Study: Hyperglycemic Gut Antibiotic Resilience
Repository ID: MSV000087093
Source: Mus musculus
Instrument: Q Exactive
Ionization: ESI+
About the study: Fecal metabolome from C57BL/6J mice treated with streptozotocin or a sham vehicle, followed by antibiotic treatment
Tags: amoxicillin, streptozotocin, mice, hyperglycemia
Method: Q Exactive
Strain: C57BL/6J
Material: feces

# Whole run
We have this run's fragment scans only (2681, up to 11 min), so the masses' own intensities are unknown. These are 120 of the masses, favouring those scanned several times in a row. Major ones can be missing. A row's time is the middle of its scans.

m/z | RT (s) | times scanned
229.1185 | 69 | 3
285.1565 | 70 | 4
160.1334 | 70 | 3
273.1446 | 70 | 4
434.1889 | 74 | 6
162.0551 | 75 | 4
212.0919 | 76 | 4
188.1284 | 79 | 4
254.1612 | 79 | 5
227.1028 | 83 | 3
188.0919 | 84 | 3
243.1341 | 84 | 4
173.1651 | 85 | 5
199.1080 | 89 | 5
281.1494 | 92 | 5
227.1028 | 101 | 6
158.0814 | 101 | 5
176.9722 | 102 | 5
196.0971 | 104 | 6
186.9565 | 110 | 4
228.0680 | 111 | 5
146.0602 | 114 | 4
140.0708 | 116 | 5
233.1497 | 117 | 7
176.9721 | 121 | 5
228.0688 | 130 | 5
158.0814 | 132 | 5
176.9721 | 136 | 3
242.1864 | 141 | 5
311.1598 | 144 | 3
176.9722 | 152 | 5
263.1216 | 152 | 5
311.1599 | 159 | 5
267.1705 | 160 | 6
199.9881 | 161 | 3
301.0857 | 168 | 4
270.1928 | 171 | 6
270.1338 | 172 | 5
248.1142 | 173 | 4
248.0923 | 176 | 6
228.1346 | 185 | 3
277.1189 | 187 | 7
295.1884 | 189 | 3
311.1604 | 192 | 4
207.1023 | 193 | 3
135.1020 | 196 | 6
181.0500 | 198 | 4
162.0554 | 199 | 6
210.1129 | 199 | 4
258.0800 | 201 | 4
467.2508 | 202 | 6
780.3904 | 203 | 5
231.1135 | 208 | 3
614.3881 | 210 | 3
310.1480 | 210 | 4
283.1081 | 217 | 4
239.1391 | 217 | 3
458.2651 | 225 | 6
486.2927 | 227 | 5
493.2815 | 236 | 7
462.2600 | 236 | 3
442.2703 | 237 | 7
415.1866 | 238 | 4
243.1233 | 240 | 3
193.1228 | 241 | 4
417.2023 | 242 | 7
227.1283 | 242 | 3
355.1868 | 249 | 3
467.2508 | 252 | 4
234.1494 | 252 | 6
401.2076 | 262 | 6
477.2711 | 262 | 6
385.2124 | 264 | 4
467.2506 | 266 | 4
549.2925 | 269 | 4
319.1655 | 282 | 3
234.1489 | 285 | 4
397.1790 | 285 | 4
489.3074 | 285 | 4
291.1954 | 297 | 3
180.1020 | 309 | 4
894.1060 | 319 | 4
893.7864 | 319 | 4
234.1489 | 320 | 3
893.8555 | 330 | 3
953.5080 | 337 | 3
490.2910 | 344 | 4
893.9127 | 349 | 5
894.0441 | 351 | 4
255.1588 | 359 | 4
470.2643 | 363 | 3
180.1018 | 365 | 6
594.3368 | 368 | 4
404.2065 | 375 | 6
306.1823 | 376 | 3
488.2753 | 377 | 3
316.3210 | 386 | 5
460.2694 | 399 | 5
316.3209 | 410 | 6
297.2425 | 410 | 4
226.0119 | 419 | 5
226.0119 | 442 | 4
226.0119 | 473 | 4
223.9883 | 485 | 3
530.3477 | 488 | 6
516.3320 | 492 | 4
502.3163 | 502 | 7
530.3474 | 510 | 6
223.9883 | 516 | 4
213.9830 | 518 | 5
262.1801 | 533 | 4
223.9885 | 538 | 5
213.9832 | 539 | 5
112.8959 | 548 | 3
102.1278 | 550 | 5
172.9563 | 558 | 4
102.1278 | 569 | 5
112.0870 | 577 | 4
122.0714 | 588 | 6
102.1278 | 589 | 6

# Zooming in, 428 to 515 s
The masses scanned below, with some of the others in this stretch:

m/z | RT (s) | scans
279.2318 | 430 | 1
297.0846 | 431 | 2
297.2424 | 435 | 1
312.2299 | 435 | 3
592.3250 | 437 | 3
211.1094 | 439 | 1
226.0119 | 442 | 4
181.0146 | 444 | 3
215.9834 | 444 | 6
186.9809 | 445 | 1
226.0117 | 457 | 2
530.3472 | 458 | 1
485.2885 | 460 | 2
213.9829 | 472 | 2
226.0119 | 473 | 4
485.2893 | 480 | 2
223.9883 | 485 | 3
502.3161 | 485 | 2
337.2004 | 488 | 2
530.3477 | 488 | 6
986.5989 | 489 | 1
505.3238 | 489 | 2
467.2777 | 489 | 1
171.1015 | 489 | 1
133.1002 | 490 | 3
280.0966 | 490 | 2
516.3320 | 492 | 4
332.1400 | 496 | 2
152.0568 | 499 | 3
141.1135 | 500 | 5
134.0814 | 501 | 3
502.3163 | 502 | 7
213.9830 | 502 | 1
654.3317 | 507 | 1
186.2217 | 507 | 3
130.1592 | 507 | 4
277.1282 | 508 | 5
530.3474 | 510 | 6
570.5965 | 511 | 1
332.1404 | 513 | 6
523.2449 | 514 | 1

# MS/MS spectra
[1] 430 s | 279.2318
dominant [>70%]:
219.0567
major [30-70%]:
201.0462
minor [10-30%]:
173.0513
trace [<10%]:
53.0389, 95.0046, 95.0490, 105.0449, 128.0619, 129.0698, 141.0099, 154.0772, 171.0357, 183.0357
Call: Composition C18H31O2+; not identified further. This scan alone may not settle the call.

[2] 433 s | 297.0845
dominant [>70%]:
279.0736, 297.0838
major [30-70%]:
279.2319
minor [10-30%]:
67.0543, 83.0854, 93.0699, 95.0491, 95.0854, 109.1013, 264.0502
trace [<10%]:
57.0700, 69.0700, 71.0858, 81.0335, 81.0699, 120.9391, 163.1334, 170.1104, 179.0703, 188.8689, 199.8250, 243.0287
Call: Tentatively Flunixin, Cc1c(Nc2ncccc2C(=O)O)cccc1C(F)(F)F (C14H11F3N2O2, [M+H]+). Likely class: Benzene and substituted derivatives.
Fragment ions:
- 57.0700 C4H9+
- 67.0543 C5H7+
- 69.0700 C5H9+
- 81.0335 C5H5O+
- 81.0699 C6H9+
- 83.0854 C6H11+
- 93.0699 C7H9+
- 95.0491 C6H7O+
- 95.0854 C7H11+
- 264.0502 C13H7F3N2O+•
- 279.0736 C14H10F3N2O+ (H2O lost)
- 297.0838 precursor
Structure candidates for C14H11F3N2O2 [M+H]+, most likely first:
- Flunixin, Cc1c(Nc2ncccc2C(=O)O)cccc1C(F)(F)F (58%)
- Cc1ccc(C(F)(F)F)cc1Nc1ncccc1C(=O)O (4%)
- other (38%)

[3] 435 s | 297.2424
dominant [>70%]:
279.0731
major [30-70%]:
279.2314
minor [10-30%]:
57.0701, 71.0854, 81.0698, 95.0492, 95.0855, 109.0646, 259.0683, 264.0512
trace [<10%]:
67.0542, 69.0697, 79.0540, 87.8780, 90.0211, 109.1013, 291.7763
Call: Composition C18H33O3+; not identified further.

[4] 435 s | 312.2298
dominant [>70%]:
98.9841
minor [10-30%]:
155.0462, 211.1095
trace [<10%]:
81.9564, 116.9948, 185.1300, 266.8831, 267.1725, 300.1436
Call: Ion C14H35NO4P+, likely [M+NH4]+ of C14H31O4P; structure open. Likely class: Organic phosphoric acids and derivatives.
Fragment ions:
- 98.9841 H4O4P+
- 155.0462 C4H12O4P+
- 211.1095 C8H20O4P+
- 267.1725 C12H28O4P+ (C2H7N lost)
Structure candidates for C14H31O4P [M+NH4]+, most likely first:
- dibutyl hexyl phosphate, CCCCCCOP(=O)(OCCCC)OCCCC (11%)
- butyl ethyl octyl phosphate, CCCCCCCCOP(=O)(OCC)OCCCC (4%)
- other (85%)

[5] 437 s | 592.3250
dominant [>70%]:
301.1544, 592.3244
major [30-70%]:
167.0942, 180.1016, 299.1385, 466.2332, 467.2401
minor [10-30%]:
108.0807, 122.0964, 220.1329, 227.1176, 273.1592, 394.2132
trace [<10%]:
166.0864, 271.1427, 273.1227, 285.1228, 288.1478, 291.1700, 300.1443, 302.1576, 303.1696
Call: Small ions: 122.0964 C8H12N+, 108.0807 C7H10N+.

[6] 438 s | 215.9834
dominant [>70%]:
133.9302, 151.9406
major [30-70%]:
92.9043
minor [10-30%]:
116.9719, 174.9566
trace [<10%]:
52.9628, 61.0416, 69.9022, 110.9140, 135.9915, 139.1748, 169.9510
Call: Reads as inorganic or metal-containing ion.

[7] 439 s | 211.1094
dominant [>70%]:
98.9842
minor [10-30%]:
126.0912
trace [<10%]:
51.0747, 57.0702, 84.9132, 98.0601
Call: Ion C8H20O4P+, likely [M+H]+ of C8H19O4P; structure open. Likely class: Organic phosphoric acids and derivatives.
Fragment ions:
- 98.9842 H4O4P+
Structure candidates for C8H19O4P [M+H]+, most likely first:
- Di-n-butyl phosphate, CCCCOP(=O)(O)OCCCC (16%)
- other (84%)

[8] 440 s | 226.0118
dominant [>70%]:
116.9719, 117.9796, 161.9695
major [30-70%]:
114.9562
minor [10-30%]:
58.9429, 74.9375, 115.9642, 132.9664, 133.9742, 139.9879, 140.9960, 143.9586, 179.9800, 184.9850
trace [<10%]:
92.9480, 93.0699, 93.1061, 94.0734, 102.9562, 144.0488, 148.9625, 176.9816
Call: Reads as inorganic or metal-containing ion.

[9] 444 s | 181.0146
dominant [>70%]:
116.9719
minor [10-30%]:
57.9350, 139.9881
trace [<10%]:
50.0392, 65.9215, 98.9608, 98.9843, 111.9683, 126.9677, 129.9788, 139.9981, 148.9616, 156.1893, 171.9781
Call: Reads as inorganic or metal-containing ion.

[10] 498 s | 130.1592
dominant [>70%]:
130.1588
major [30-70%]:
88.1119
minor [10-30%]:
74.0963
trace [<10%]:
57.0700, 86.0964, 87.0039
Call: Composition C8H20N+; not identified further. Likely class: Organonitrogen compounds.
Fragment ions:
- 57.0700 C4H9+ (C4H11N lost)
- 74.0963 C4H12N+ (C4H8 lost)
- 88.1119 C5H14N+ (C3H6 lost)
- 130.1588 precursor

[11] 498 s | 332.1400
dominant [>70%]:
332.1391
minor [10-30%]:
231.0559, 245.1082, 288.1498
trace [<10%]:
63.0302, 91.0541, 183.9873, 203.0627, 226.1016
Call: Ion C17H19FN3O3+, likely [M+H]+ of C17H18FN3O3; structure open.
Fragment ions:
- 91.0541 C7H7+
- 226.1016 C15H13FN+
- 231.0559 C12H8FN2O2+
- 288.1498 C16H19FN3O+ (CO2 lost)
- 332.1391 precursor

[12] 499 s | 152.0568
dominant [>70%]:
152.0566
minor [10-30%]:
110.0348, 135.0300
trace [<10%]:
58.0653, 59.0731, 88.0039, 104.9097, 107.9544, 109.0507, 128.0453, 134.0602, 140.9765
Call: Composition C5H6N5O+; not identified further. Likely class: Imidazopyrimidines.
Fragment ions:
- 109.0507 C4H5N4+ (HNCO lost)
- 110.0348 C4H4N3O+ (CH2N2 lost)
- 135.0300 C5H3N4O+ (NH3 lost)
- 152.0566 precursor

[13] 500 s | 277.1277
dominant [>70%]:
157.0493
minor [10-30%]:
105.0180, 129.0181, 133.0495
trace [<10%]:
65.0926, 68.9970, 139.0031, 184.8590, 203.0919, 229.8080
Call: [M+H]+, C12H20O7, CCOC(=O)CC(O)(CC(=O)OCC)C(=O)OCC, Triethyl citrate [level 2]. Compound class: Carboxylic acids and derivatives.
Fragment ions:
- 68.9970 C3HO2+
- 105.0180 C3H5O4+
- 129.0181 C5H5O4+
- 133.0495 C5H9O4+
- 157.0493 C7H9O4+
- 203.0919 C9H15O5+ (C3H6O2 lost)

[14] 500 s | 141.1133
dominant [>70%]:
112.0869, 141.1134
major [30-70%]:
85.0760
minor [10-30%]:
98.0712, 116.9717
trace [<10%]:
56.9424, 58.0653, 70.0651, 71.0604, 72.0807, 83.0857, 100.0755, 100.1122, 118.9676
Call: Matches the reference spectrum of Methenamine. Formula C6H12N4, ion [M+H]+, structure C1N2CN3CN1CN(C2)C3.
Fragment ions:
- 58.0653 C3H8N+ (C3H5N3 lost)
- 71.0604 C3H7N2+ (C3H6N2 lost)
- 85.0760 C4H9N2+ (C2H4N2 lost)
- 98.0712 C4H8N3+ (C2H5N lost)
- 112.0869 C5H10N3+ (CH3N lost)
- 141.1134 precursor

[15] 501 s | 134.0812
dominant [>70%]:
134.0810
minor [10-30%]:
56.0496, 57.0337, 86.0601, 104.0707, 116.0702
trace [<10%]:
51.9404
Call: Ion C5H12NO3+, likely [M+H]+ of C5H11NO3; structure open.
Fragment ions:
- 56.0496 C3H6N+ (C2H6O3 lost)
- 57.0337 C3H5O+ (C2H7NO2 lost)
- 86.0601 C4H8NO+ (CH4O2 lost)
- 104.0707 C4H10NO2+ (CH2O lost)
- 116.0702 C5H10NO2+ (H2O lost)
- 134.0810 precursor
Structure candidates for C5H11NO3 [M+H]+, most likely first:
- [4-(hydroxymethyl)-1,3-oxazolidin-4-yl]methanol, OCC1(CO)COCN1 (30%)
- 6-amino-1,3-dioxepan-5-ol, NC1COCOCC1O (5%)
- other (65%)

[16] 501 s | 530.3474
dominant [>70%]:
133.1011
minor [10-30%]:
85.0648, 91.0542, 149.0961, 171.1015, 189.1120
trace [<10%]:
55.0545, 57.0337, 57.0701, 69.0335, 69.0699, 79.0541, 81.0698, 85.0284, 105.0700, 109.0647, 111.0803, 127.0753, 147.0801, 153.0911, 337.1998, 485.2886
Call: Ion C31H48NO6+, likely [M+NH4]+ of C31H44O6; structure open.
Fragment ions:
- 57.0701 C4H9+
- 69.0699 C5H9+
- 79.0541 C6H7+
- 81.0698 C6H9+
- 85.0648 C5H9O+
- 91.0542 C7H7+
- 105.0700 C8H9+
- 111.0803 C7H11O+
- 127.0753 C7H11O2+
- 133.1011 C10H13+
- 149.0961 C10H13O+
- 153.0911 C9H13O2+
- 171.1015 C9H15O3+
- 189.1120 C9H17O4+
- 337.1998 C19H29O5+
- 485.2886 C29H41O6+ (C2H7N lost)

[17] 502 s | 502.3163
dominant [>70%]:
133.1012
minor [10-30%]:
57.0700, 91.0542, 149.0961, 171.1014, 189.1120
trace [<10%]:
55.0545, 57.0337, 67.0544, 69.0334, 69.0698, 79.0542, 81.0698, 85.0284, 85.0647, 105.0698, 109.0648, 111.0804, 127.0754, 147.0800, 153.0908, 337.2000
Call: C29H40O6, [M+NH4]+: CCCc1ccc(C2OC(C(O)CO)C3OC(c4ccc(CCC)cc4)OC(CCC)C3O2)cc1 or an isomer (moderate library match).
Fragment ions:
- 79.0542 C6H7+
- 85.0647 C5H9O+
- 91.0542 C7H7+
- 105.0698 C8H9+
- 109.0648 C7H9O+
- 133.1012 C10H13+
- 147.0800 C10H11O+
- 149.0961 C10H13O+
- 153.0908 C9H13O2+
- 171.1014 C9H15O3+
- 189.1120 C9H17O4+

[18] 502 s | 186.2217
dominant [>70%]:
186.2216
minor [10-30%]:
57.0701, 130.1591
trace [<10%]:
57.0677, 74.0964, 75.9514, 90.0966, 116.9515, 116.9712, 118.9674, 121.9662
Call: Composition C12H28N+; not identified further. Likely class: Organonitrogen compounds.
Fragment ions:
- 57.0701 C4H9+
- 74.0964 C4H12N+
- 130.1591 C8H20N+ (C4H8 lost)
- 186.2216 precursor

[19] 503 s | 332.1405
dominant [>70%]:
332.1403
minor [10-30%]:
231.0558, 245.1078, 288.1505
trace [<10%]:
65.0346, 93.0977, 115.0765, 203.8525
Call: Ion C17H19FN3O3+, likely [M+H]+ of C17H18FN3O3; structure open.
Fragment ions:
- 231.0558 C12H8FN2O2+
- 288.1505 C16H19FN3O+ (CO2 lost)
- 332.1403 precursor

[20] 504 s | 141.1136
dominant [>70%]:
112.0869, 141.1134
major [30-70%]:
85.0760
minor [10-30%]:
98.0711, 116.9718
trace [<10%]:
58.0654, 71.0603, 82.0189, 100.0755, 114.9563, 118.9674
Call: Neutral formula C6H12N4 ([M+H]+); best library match Methenamine, SMILES C1N2CN3CN1CN(C2)C3. (Triazinanes).
Fragment ions:
- 58.0654 C3H8N+ (C3H5N3 lost)
- 71.0603 C3H7N2+ (C3H6N2 lost)
- 85.0760 C4H9N2+ (C2H4N2 lost)
- 98.0711 C4H8N3+ (C2H5N lost)
- 112.0869 C5H10N3+ (CH3N lost)
- 141.1134 precursor

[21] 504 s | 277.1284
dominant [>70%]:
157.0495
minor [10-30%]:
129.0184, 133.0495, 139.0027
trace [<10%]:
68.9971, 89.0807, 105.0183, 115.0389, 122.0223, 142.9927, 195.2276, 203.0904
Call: Neutral formula C12H20O7 ([M+H]+); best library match Triethyl citrate, SMILES CCOC(=O)CC(O)(CC(=O)OCC)C(=O)OCC.
Fragment ions:
- 68.9971 C3HO2+
- 105.0183 C3H5O4+
- 115.0389 C5H7O3+
- 129.0184 C5H5O4+
- 133.0495 C5H9O4+
- 157.0495 C7H9O4+
- 203.0904 C9H15O5+ (C3H6O2 lost)

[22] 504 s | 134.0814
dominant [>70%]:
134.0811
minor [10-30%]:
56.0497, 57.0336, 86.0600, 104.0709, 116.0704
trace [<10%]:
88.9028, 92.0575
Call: Ion C5H12NO3+, likely [M+H]+ of C5H11NO3; structure open.
Fragment ions:
- 56.0497 C3H6N+ (C2H6O3 lost)
- 57.0336 C3H5O+ (C2H7NO2 lost)
- 86.0600 C4H8NO+ (CH4O2 lost)
- 104.0709 C4H10NO2+ (CH2O lost)
- 116.0704 C5H10NO2+ (H2O lost)
- 134.0811 precursor
Structure candidates for C5H11NO3 [M+H]+, most likely first:
- [4-(hydroxymethyl)-1,3-oxazolidin-4-yl]methanol, OCC1(CO)COCN1 (30%)
- 6-amino-1,3-dioxepan-5-ol, NC1COCOCC1O (5%)
- other (65%)

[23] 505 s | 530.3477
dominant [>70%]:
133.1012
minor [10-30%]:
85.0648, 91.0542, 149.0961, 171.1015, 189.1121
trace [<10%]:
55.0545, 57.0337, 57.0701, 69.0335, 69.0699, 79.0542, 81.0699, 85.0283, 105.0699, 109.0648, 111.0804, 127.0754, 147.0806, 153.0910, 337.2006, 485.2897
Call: Ion C31H48NO6+, likely [M+NH4]+ of C31H44O6; structure open. Likely class: Benzene and substituted derivatives.
Fragment ions:
- 57.0701 C4H9+
- 69.0699 C5H9+
- 81.0699 C6H9+
- 85.0283 C4H5O2+
- 85.0648 C5H9O+
- 91.0542 C7H7+
- 105.0699 C8H9+
- 111.0804 C7H11O+
- 127.0754 C7H11O2+
- 133.1012 C10H13+
- 149.0961 C10H13O+
- 153.0910 C9H13O2+
- 171.1015 C9H15O3+
- 189.1121 C9H17O4+
- 337.2006 C19H29O5+
- 485.2897 C29H41O6+ (C2H7N lost)

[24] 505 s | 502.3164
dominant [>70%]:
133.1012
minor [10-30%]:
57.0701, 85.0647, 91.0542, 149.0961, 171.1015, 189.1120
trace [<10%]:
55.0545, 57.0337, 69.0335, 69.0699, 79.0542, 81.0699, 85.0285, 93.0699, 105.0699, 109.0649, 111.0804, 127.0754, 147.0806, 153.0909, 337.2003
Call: C29H40O6, [M+NH4]+: CCCc1ccc(C2OC(C(O)CO)C3OC(c4ccc(CCC)cc4)OC(CCC)C3O2)cc1 or an isomer (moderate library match). Belongs to Benzene and substituted derivatives.
Fragment ions:
- 79.0542 C6H7+
- 85.0647 C5H9O+
- 91.0542 C7H7+
- 105.0699 C8H9+
- 109.0649 C7H9O+
- 133.1012 C10H13+
- 147.0806 C10H11O+
- 149.0961 C10H13O+
- 153.0909 C9H13O2+
- 171.1015 C9H15O3+
- 189.1120 C9H17O4+

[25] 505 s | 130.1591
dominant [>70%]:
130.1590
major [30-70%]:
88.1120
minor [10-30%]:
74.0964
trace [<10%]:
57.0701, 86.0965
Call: Composition C8H20N+; not identified further. Likely class: Organonitrogen compounds. Possibly formed in the source.
Fragment ions:
- 57.0701 C4H9+ (C4H11N lost)
- 74.0964 C4H12N+ (C4H8 lost)
- 86.0965 C5H12N+ (C3H8 lost)
- 88.1120 C5H14N+ (C3H6 lost)
- 130.1590 precursor

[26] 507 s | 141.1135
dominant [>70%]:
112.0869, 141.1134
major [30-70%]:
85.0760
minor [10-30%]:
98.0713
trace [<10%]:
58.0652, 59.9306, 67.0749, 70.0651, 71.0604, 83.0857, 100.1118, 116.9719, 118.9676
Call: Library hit: Methenamine; C6H12N4; [M+H]+; C1N2CN3CN1CN(C2)C3. Compound class: Triazinanes.
Fragment ions:
- 58.0652 C3H8N+ (C3H5N3 lost)
- 71.0604 C3H7N2+ (C3H6N2 lost)
- 85.0760 C4H9N2+ (C2H4N2 lost)
- 98.0713 C4H8N3+ (C2H5N lost)
- 112.0869 C5H10N3+ (CH3N lost)
- 141.1134 precursor

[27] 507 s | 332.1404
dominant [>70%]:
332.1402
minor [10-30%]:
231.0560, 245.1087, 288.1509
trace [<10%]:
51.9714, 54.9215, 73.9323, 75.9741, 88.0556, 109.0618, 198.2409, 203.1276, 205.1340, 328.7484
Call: Ion C17H19FN3O3+, likely [M+H]+ of C17H18FN3O3; structure open. Likely class: Quinolines and derivatives.
Fragment ions:
- 88.0556 C4H7FN+
- 205.1340 C12H17N2O+
- 231.0560 C12H8FN2O2+
- 245.1087 C14H14FN2O+ (C3H5NO2 lost)
- 288.1509 C16H19FN3O+ (CO2 lost)
- 332.1402 precursor

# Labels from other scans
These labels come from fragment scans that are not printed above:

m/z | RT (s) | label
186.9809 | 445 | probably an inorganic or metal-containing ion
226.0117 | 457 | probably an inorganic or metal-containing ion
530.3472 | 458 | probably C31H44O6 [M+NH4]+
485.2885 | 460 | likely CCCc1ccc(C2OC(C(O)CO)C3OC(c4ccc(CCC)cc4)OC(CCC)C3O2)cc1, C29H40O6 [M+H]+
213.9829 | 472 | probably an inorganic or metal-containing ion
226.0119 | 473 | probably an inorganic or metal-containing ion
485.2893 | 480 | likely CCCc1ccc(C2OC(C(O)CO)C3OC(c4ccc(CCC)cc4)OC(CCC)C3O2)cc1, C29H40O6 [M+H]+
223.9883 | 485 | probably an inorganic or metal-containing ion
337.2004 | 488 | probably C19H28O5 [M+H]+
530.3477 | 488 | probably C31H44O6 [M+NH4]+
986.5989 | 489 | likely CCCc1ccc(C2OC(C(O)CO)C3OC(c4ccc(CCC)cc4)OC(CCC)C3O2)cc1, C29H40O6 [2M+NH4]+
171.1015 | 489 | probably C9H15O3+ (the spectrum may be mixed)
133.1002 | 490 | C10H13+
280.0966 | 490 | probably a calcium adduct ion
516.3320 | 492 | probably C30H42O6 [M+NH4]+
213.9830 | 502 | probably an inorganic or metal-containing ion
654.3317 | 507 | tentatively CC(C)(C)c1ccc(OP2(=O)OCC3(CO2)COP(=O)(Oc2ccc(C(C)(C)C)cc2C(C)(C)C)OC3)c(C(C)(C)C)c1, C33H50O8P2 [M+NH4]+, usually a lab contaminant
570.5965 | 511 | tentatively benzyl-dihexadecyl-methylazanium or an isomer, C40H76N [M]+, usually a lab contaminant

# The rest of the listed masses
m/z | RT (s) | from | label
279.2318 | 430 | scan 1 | probably C18H31O2+
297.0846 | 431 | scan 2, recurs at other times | tentatively Flunixin, C14H11F3N2O2 [M+H]+ (perhaps background, or a peak's tail)
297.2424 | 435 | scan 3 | probably C18H33O3+
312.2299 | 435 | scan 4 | probably C14H31O4P [M+NH4]+
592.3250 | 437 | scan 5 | unknown
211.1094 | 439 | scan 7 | probably C8H19O4P [M+H]+
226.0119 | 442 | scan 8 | probably an inorganic or metal-containing ion
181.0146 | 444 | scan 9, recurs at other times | probably an inorganic or metal-containing ion (perhaps background, or a peak's tail)
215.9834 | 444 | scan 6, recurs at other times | probably an inorganic or metal-containing ion (perhaps background, or a peak's tail)
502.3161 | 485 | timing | probably [M+NH4]+ of the molecule that gives 485.2893 (C29H40O6)
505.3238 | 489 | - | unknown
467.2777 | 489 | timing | probably [M+H-H2O]+ of the molecule that gives 986.5989 (C29H40O6)
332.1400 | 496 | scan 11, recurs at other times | probably C17H18FN3O3 [M+H]+ (perhaps background, or a peak's tail)
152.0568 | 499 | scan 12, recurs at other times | C5H6N5O+ (perhaps background, or a peak's tail)
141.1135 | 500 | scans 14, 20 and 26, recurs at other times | putatively Methenamine, C6H12N4 [M+H]+, usually a lab contaminant (perhaps background, or a peak's tail)
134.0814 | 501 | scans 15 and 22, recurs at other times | probably C5H11NO3 [M+H]+ (perhaps background, or a peak's tail)
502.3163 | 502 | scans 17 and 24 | tentatively CCCc1ccc(C2OC(C(O)CO)C3OC(c4ccc(CCC)cc4)OC(CCC)C3O2)cc1 or an isomer, C29H40O6 [M+NH4]+
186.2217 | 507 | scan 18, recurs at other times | C12H28N+ (perhaps background, or a peak's tail)
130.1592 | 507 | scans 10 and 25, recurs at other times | C8H20N+ (perhaps background, or a peak's tail)
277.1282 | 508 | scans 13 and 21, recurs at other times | putatively Triethyl citrate, C12H20O7 [M+H]+, usually a lab contaminant (perhaps background, or a peak's tail)
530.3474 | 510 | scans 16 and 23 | probably C31H44O6 [M+NH4]+
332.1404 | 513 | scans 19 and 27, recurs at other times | probably C17H18FN3O3 [M+H]+ (perhaps background, or a peak's tail)
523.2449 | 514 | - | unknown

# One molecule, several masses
- At 480 s, 2 masses probably come from one molecule, likely CCCc1ccc(C2OC(C(O)CO)C3OC(c4ccc(CCC)cc4)OC(CCC)C3O2)cc1 (C29H40O6): 485.2893 [M+H]+ and 502.3161 [M+NH4]+.
- At 489 s, 2 masses probably come from one molecule, likely CCCc1ccc(C2OC(C(O)CO)C3OC(c4ccc(CCC)cc4)OC(CCC)C3O2)cc1 (C29H40O6): 986.5989 [2M+NH4]+ and 467.2777 [M+H-H2O]+.